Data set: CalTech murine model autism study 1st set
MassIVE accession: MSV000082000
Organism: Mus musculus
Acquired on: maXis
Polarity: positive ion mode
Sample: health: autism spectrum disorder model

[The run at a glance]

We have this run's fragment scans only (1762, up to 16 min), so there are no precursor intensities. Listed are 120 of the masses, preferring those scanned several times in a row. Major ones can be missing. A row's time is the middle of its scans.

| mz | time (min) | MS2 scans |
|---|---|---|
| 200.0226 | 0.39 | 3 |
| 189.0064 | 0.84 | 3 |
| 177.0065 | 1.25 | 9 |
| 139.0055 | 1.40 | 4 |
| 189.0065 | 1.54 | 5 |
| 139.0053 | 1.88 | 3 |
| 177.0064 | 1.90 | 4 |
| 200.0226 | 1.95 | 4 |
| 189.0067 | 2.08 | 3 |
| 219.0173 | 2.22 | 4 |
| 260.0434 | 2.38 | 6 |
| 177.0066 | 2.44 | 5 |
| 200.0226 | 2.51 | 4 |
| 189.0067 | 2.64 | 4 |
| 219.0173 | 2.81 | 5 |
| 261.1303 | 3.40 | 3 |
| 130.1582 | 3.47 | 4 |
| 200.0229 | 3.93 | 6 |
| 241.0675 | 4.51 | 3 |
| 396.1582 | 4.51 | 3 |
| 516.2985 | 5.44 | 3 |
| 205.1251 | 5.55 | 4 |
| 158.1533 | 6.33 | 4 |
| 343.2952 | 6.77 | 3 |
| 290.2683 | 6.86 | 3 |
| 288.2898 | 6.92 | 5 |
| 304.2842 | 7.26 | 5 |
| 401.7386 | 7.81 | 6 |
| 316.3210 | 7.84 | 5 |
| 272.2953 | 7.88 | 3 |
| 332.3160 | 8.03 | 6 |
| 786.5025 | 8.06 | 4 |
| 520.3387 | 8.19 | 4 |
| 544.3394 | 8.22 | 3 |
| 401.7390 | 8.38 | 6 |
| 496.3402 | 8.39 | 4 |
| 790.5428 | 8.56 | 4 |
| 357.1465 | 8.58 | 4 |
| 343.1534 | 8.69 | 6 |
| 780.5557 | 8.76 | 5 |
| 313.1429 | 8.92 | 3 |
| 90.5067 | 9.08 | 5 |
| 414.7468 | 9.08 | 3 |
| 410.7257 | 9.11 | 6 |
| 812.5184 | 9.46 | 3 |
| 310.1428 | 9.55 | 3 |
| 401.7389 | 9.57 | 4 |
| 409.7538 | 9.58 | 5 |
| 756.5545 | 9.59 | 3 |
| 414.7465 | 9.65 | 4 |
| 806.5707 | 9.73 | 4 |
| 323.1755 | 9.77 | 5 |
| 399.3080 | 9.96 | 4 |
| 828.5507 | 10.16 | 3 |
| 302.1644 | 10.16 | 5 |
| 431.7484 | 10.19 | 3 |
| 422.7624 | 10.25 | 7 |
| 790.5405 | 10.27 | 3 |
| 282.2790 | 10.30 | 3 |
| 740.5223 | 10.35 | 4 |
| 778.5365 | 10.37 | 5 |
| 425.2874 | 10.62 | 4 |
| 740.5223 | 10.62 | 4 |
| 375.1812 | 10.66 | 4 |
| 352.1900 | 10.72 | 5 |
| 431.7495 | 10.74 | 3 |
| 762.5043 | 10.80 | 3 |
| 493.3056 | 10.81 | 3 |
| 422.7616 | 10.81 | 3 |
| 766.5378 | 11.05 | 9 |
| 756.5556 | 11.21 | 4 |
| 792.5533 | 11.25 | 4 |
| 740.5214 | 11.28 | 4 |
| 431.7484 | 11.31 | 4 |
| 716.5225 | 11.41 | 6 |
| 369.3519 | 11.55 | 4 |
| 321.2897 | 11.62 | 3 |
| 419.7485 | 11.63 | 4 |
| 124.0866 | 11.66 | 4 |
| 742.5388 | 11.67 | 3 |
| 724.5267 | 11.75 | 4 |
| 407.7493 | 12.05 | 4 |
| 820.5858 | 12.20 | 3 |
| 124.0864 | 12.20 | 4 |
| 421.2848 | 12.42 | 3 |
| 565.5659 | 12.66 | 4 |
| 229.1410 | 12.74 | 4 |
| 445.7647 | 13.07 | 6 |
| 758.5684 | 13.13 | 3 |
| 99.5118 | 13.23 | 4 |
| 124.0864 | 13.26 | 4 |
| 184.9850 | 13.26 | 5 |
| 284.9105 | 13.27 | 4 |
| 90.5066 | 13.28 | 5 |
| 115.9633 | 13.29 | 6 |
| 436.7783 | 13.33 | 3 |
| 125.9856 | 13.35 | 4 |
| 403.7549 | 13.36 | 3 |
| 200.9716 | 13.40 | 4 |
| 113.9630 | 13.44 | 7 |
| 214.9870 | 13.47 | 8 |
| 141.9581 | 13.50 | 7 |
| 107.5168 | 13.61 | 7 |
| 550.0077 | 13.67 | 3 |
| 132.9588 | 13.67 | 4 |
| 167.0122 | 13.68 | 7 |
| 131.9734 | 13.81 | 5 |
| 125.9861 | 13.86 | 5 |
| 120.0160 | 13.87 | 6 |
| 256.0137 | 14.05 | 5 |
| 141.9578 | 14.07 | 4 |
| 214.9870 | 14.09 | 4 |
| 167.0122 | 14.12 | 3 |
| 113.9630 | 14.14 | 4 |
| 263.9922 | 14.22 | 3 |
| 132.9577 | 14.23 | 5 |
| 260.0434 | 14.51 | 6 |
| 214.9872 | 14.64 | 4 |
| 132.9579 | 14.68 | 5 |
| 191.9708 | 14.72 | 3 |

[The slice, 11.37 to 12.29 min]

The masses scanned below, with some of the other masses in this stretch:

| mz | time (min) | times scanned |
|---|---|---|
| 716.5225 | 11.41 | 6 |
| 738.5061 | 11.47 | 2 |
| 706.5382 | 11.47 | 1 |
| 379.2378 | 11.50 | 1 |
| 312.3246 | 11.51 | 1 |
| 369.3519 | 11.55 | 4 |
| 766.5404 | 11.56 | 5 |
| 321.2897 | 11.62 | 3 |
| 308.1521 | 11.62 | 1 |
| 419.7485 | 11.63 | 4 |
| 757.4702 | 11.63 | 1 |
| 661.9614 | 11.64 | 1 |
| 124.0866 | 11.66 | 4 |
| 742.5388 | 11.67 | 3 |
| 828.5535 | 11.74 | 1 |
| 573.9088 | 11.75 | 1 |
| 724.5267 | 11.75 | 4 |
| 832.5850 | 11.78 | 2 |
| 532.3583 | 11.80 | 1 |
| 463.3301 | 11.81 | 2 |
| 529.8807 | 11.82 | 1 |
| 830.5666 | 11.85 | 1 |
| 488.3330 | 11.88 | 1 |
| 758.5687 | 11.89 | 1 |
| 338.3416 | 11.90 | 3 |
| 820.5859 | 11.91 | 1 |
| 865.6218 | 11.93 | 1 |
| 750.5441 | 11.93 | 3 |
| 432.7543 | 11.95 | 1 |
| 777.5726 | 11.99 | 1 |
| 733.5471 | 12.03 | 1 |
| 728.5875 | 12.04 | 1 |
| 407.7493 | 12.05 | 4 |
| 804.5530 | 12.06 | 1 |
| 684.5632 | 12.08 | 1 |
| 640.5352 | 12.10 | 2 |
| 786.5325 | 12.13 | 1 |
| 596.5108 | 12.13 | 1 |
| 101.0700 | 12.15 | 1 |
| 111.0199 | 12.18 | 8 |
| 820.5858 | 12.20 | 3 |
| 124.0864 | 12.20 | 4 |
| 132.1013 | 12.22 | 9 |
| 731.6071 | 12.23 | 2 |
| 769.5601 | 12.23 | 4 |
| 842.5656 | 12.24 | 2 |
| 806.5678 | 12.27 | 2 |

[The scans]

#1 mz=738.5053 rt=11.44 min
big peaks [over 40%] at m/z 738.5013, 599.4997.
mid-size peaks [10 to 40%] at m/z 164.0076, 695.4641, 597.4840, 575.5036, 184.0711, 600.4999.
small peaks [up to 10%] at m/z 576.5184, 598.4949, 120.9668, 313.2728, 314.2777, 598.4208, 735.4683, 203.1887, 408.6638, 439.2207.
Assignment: Ion formula C39H74NNaO8P+; adduct and structure open. (p = 0.98). Likely class: Glycerophospholipids. This ion alone may not settle the call.
Annotated peaks: 738.5013 C39H74NNaO8P+ precursor; 695.4641 C37H69NaO8P+ (C2H5N lost); 600.4999 C38H66NO4+; 599.4997 C37H68NaO4+ (C2H6NO4P lost); 575.5036 C37H67O4+ (C2H7NNaO4P lost); 439.2207 C21H37NaO6P+; 313.2728 C19H37O3+; 164.0076 C2H8NNaO4P+

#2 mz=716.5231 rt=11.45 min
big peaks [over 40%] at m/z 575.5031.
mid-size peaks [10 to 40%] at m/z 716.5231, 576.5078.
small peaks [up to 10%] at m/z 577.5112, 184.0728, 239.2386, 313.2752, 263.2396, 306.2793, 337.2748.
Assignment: PE 34:2, C39H74NO8P, [M+H]+; phosphatidylethanolamine by its class-specific fragments.
Annotated peaks: 716.5231 C39H75NO8P+ precursor; 575.5031 C37H67O4+ (C2H8NO4P lost)

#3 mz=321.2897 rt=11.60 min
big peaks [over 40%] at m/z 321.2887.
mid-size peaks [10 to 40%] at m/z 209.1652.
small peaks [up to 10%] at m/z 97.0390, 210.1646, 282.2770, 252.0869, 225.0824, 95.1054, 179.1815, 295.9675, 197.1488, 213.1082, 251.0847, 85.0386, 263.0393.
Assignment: Ion formula probably C20H37N2O+. (p = 0.64).
Annotated peaks: 321.2887 C20H37N2O+ precursor; 282.2770 C18H36NO+ (C2HN lost); 209.1652 C12H21N2O+ (C8H16 lost); 97.0390 C4H5N2O+; 85.0386 C3H5N2O+
Possible structures for C20H36N2O [M+H]+ (probability): CCCCCC=CC=CC1CN(C(C)(C)C)C(=O)N1C(C)(C)C 17%; none of these 83%

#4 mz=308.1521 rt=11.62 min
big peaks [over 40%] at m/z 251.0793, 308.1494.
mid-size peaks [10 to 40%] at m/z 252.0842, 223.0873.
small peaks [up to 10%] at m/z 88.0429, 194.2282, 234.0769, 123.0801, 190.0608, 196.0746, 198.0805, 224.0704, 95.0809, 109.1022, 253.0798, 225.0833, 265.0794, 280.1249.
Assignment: Candidate ion formulas, none certain: C16H23ClN3O+, score 0.16. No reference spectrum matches.

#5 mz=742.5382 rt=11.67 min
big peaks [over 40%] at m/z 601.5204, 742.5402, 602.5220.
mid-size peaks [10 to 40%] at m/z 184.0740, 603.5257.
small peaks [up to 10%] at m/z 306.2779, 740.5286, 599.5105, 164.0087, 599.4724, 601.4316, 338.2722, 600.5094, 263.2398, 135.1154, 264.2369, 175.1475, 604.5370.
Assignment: Ion formula C41H77NO8P+; adduct and structure open. (p = 1.00). Likely class: Glycerophospholipids.
Annotated peaks: 742.5402 C41H77NO8P+ precursor; 602.5220 C35H73NO4P+ (C6H4O4 lost); 601.5204 C39H69O4+ (C2H8NO4P lost); 600.5094 C35H71NO4P+ (C6H6O4 lost); 306.2779 C20H36NO+

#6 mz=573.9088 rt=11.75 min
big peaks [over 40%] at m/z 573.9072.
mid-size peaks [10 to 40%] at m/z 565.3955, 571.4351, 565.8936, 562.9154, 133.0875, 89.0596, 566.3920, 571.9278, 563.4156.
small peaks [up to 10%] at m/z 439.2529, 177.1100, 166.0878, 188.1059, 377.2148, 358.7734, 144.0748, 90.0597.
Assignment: No confident formula. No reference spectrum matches.

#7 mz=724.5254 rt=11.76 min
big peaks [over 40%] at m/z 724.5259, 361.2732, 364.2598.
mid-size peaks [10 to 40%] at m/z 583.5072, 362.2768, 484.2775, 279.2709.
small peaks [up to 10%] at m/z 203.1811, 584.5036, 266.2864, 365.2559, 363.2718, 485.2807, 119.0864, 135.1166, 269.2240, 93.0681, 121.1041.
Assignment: [M+H]+ of PE O-36:5, C41H74NO7P. (p = 0.93).
Annotated peaks: 724.5259 C41H75NO7P+ precursor; 584.5036 C38H66NO3+ (C3H9O4P lost); 583.5072 C39H67O3+ (C2H8NO4P lost); 484.2775 C25H43NO6P+; 361.2732 C23H37O3+; 269.2240 C20H29+; 135.1166 C10H15+

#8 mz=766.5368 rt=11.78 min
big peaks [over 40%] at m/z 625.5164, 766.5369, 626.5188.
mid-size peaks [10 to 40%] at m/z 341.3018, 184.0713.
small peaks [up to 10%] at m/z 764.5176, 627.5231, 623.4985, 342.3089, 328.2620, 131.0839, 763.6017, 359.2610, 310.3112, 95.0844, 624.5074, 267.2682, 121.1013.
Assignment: Ion formula C43H77NO8P+; adduct and structure open. (p = 1.00). Likely class: Glycerophospholipids.
Annotated peaks: 766.5369 C43H77NO8P+ precursor; 625.5164 C41H69O4+ (C2H8NO4P lost); 341.3018 C21H41O3+; 184.0713 C5H15NO4P+

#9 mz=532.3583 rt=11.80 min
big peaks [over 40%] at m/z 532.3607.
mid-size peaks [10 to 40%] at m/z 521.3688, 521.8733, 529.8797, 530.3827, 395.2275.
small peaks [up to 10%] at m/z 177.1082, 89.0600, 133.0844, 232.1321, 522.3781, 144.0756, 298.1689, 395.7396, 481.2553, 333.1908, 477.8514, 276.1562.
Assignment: No confident formula. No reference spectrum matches.

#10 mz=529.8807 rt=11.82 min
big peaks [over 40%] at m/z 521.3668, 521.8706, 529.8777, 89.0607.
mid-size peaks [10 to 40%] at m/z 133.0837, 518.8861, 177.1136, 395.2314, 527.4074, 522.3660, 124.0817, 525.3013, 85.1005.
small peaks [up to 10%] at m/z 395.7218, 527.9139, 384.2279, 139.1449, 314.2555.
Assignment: No confident formula. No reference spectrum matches.

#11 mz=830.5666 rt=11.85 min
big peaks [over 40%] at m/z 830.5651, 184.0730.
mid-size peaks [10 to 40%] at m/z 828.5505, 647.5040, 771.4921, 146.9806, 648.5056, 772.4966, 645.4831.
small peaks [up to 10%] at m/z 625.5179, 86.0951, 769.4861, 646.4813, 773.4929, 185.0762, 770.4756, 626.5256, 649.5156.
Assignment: Ion formula C46H82NNaO8P+; adduct and structure open. (p = 0.94). Likely class: Glycerophospholipids.
Annotated peaks: 830.5651 C46H82NNaO8P+ precursor; 772.4966 C43H74NaO8P+•; 771.4921 C43H73NaO8P+ (C3H9N lost); 647.5040 C43H67O4+; 146.9806 C2H5NaO4P+; 86.0951 C5H12N+

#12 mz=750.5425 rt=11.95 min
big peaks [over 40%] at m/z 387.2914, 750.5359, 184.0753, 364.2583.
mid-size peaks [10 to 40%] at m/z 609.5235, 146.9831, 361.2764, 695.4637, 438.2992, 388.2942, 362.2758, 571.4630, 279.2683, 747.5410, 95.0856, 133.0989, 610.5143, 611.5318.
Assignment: Ion formula C43H77NO7P+; adduct and structure open. (p = 0.99). Likely class: Glycerophospholipids.
Annotated peaks: 750.5359 C43H77NO7P+ precursor; 609.5235 C41H69O3+ (C2H8NO4P lost); 438.2992 C21H45NO6P+; 387.2914 C28H37N+•; 364.2583 C18H39NO4P+; 361.2764 C26H35N+•; 279.2683 C19H35O+; 184.0753 C12H10NO+; 146.9831 C4H4O4P+; 95.0856 C7H11+

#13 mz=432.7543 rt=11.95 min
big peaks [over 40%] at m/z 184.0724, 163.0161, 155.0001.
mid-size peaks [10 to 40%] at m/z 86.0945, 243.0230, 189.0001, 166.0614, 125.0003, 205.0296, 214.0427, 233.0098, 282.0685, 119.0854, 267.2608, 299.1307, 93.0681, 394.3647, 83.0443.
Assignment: No confident formula. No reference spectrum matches.

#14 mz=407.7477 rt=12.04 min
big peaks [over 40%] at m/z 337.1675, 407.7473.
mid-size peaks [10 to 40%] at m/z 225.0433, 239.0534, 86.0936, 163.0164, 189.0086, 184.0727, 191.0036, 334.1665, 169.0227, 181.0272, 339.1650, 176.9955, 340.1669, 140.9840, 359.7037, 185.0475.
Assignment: No confident formula. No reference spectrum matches.

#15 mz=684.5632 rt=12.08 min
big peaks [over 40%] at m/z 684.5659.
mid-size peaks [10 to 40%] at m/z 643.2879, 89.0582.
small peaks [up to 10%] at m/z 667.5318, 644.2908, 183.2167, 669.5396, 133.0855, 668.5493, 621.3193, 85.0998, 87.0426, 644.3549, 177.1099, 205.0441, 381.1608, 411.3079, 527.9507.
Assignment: Precursor loses NH3 to 667.5318. No confident formula. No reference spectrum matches.

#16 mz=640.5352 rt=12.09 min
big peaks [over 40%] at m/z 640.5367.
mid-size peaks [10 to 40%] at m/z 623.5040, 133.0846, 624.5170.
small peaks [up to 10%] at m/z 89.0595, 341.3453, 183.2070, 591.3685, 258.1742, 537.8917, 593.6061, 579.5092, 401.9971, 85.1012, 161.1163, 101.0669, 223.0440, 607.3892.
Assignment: Ion formula probably C34H74NO9+. (p = 0.58).
Annotated peaks: 640.5367 C34H74NO9+ precursor; 623.5040 C34H71O9+ (NH3 lost); 161.1163 C8H17O3+; 85.1012 C6H13+
Possible structures for C34H70O9 [M+NH4]+ (probability): CCCCCCCCCCCCCCCCCCOCCOCCOCCOCCOCCOCCOCCOCCO 37%; none of these 63%

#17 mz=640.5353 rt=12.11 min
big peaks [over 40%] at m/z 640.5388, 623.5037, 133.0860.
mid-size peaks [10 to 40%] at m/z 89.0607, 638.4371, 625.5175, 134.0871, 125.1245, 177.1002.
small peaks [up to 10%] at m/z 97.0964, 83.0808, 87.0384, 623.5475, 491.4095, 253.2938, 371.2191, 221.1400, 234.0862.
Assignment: Ion formula probably C34H74NO9+.

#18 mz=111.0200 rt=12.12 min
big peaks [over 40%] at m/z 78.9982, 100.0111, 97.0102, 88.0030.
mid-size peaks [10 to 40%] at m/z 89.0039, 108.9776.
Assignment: Ion formula probably C2H8O3P+. A better scan would help confirm this. Some main peaks are unassigned, so the spectrum may be mixed.

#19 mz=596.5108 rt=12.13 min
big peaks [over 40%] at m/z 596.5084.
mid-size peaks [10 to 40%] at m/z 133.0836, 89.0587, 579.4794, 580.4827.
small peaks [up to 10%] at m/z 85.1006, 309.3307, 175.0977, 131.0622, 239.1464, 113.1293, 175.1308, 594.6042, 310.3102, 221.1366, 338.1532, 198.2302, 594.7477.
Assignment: Ion formula probably C32H70NO8+.

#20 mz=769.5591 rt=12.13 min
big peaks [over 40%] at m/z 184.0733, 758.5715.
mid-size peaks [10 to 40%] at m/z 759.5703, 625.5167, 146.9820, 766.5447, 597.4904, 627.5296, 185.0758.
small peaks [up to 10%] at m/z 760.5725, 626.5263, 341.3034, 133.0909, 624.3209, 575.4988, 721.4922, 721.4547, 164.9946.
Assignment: Ion formula probably C43H79NO8P+. What was isolated is the M+1 isotope of that ion. (p = 0.53)

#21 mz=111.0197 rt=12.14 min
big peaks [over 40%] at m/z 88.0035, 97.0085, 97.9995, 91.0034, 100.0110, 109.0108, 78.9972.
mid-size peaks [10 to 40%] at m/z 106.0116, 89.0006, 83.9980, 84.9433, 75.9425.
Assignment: Ion formula probably C2H8O3P+. A better scan would help confirm this. Some main peaks are unassigned, so the spectrum may be mixed.

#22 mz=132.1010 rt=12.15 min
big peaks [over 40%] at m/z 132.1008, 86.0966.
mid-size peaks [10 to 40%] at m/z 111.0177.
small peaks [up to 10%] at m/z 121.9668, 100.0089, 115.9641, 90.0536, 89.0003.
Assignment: [M+H]+ of C6H13NO2; a weak lead is Leucine, CC(C)CC(N)C(=O)O or something close to it. (p = 0.58). Likely class: Carboxylic acids and derivatives. A better scan would help confirm this.
Annotated peaks: 132.1008 C6H14NO2+ precursor; 90.0536 C3H8NO2+ (C3H6 lost); 86.0966 C5H12N+ (CH2O2 lost)

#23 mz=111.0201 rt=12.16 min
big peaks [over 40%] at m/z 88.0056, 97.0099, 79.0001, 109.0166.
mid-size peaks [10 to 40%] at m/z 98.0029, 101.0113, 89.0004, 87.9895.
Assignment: Ion formula probably C2H8O3P+. A better scan would help confirm this. Some main peaks are unassigned, so the spectrum may be mixed.

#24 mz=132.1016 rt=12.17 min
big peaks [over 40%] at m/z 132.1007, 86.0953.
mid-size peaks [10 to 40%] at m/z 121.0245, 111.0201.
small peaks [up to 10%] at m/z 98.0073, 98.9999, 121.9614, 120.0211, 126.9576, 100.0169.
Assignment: [M+H]+ of C6H13NO2; a weak lead is Leucine, CC(C)CC(N)C(=O)O or something close to it. (p = 0.60). Likely class: Carboxylic acids and derivatives.
Annotated peaks: 132.1007 C6H14NO2+ precursor; 86.0953 C5H12N+ (CH2O2 lost)

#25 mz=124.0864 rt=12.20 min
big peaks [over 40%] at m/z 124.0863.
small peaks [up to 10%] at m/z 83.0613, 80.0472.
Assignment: Ion formula probably C6H10N3+. A better scan would help confirm this.

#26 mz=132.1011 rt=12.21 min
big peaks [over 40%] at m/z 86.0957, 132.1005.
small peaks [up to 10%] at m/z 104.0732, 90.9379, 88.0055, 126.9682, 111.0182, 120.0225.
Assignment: [M+H]+ of C6H13NO2; a weak lead is Leucine, CC(C)CC(N)C(=O)O or something close to it. (p = 0.50). Likely class: Carboxylic acids and derivatives.
Annotated peaks: 132.1005 C6H14NO2+ precursor; 86.0957 C5H12N+ (CH2O2 lost)

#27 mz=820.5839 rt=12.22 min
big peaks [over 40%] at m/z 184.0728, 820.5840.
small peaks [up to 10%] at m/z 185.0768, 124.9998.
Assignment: C47H83NO8P+; most likely C47H82NO8P as [M+H]+. No structure assigned. (p = 0.95). Likely class: Glycerophospholipids.
Annotated peaks: 820.5840 C47H83NO8P+ precursor; 184.0728 C5H15NO4P+

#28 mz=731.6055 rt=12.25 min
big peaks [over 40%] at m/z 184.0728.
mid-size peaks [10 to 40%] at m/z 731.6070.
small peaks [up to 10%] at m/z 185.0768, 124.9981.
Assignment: Ion formula C41H84N2O6P+; adduct and structure open. (p = 1.00). Likely class: Sphingolipids.
Annotated peaks: 731.6070 C41H84N2O6P+ precursor; 184.0728 C5H15NO4P+; 124.9981 C4HN2O3+

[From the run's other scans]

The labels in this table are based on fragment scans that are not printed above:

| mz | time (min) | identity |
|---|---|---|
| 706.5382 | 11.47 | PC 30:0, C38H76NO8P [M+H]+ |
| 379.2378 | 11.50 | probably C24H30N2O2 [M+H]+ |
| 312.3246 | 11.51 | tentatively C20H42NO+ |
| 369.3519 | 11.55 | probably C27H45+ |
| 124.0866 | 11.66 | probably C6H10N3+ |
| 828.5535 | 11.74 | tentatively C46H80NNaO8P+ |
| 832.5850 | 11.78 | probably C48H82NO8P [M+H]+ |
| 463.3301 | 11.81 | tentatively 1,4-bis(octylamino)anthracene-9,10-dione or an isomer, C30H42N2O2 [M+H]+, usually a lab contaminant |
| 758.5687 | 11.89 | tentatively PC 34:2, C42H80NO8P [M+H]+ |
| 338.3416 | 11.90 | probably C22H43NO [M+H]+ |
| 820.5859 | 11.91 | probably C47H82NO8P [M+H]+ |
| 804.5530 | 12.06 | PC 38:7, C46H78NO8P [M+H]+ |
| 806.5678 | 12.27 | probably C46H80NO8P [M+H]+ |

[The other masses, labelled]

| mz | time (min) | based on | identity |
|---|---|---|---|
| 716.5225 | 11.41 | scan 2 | PE 34:2, C39H74NO8P [M+H]+ |
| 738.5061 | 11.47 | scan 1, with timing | probably [M+Na]+ of the molecule that gives 716.5225 (PE 34:2) |
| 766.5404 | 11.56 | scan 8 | C43H77NO8P+ |
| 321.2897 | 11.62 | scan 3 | tentatively C20H37N2O+ |
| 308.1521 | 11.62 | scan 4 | unassigned |
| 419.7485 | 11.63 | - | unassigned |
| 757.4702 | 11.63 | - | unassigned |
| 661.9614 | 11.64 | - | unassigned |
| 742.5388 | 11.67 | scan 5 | C41H77NO8P+ |
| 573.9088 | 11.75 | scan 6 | unassigned |
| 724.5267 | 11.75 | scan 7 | PE O-36:5, C41H74NO7P [M+H]+ |
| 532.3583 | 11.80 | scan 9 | unassigned |
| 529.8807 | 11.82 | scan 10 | unassigned |
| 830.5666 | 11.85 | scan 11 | C46H82NNaO8P+ |
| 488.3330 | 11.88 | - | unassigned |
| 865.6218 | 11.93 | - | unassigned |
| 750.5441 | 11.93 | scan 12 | C43H77NO7P+ |
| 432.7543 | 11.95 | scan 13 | unassigned |
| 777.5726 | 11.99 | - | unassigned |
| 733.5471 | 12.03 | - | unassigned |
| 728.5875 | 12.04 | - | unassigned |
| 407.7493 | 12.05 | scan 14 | unassigned |
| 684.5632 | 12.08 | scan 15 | unassigned |
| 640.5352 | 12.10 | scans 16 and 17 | tentatively C34H74NO9+ |
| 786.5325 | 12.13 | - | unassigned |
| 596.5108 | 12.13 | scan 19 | tentatively C32H70NO8+ |
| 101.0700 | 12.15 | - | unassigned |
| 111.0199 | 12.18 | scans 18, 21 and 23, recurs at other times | tentatively C2H8O3P+ (the spectrum may be mixed) (perhaps background, or a peak's tail) |
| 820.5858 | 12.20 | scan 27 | probably C47H82NO8P [M+H]+ |
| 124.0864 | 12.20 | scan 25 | tentatively C6H10N3+ |
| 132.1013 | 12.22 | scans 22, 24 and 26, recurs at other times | tentatively Leucine or an isomer, C6H13NO2 [M+H]+ (perhaps background, or a peak's tail) |
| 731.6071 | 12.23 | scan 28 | C41H84N2O6P+ |
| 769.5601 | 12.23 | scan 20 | perhaps an isotope peak of C43H79NO8P+ |
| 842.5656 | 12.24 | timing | probably [M+Na]+ of the molecule that gives 820.5858 (C47H82NO8P) |

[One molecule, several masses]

- At 11.41 min, 2 masses probably come from one molecule, PE 34:2 (C39H74NO8P): 716.5225 [M+H]+ and 738.5061 [M+Na]+.
- At 12.20 min, 2 masses probably come from one molecule, C47H82NO8P: 820.5858 [M+H]+ and 842.5656 [M+Na]+.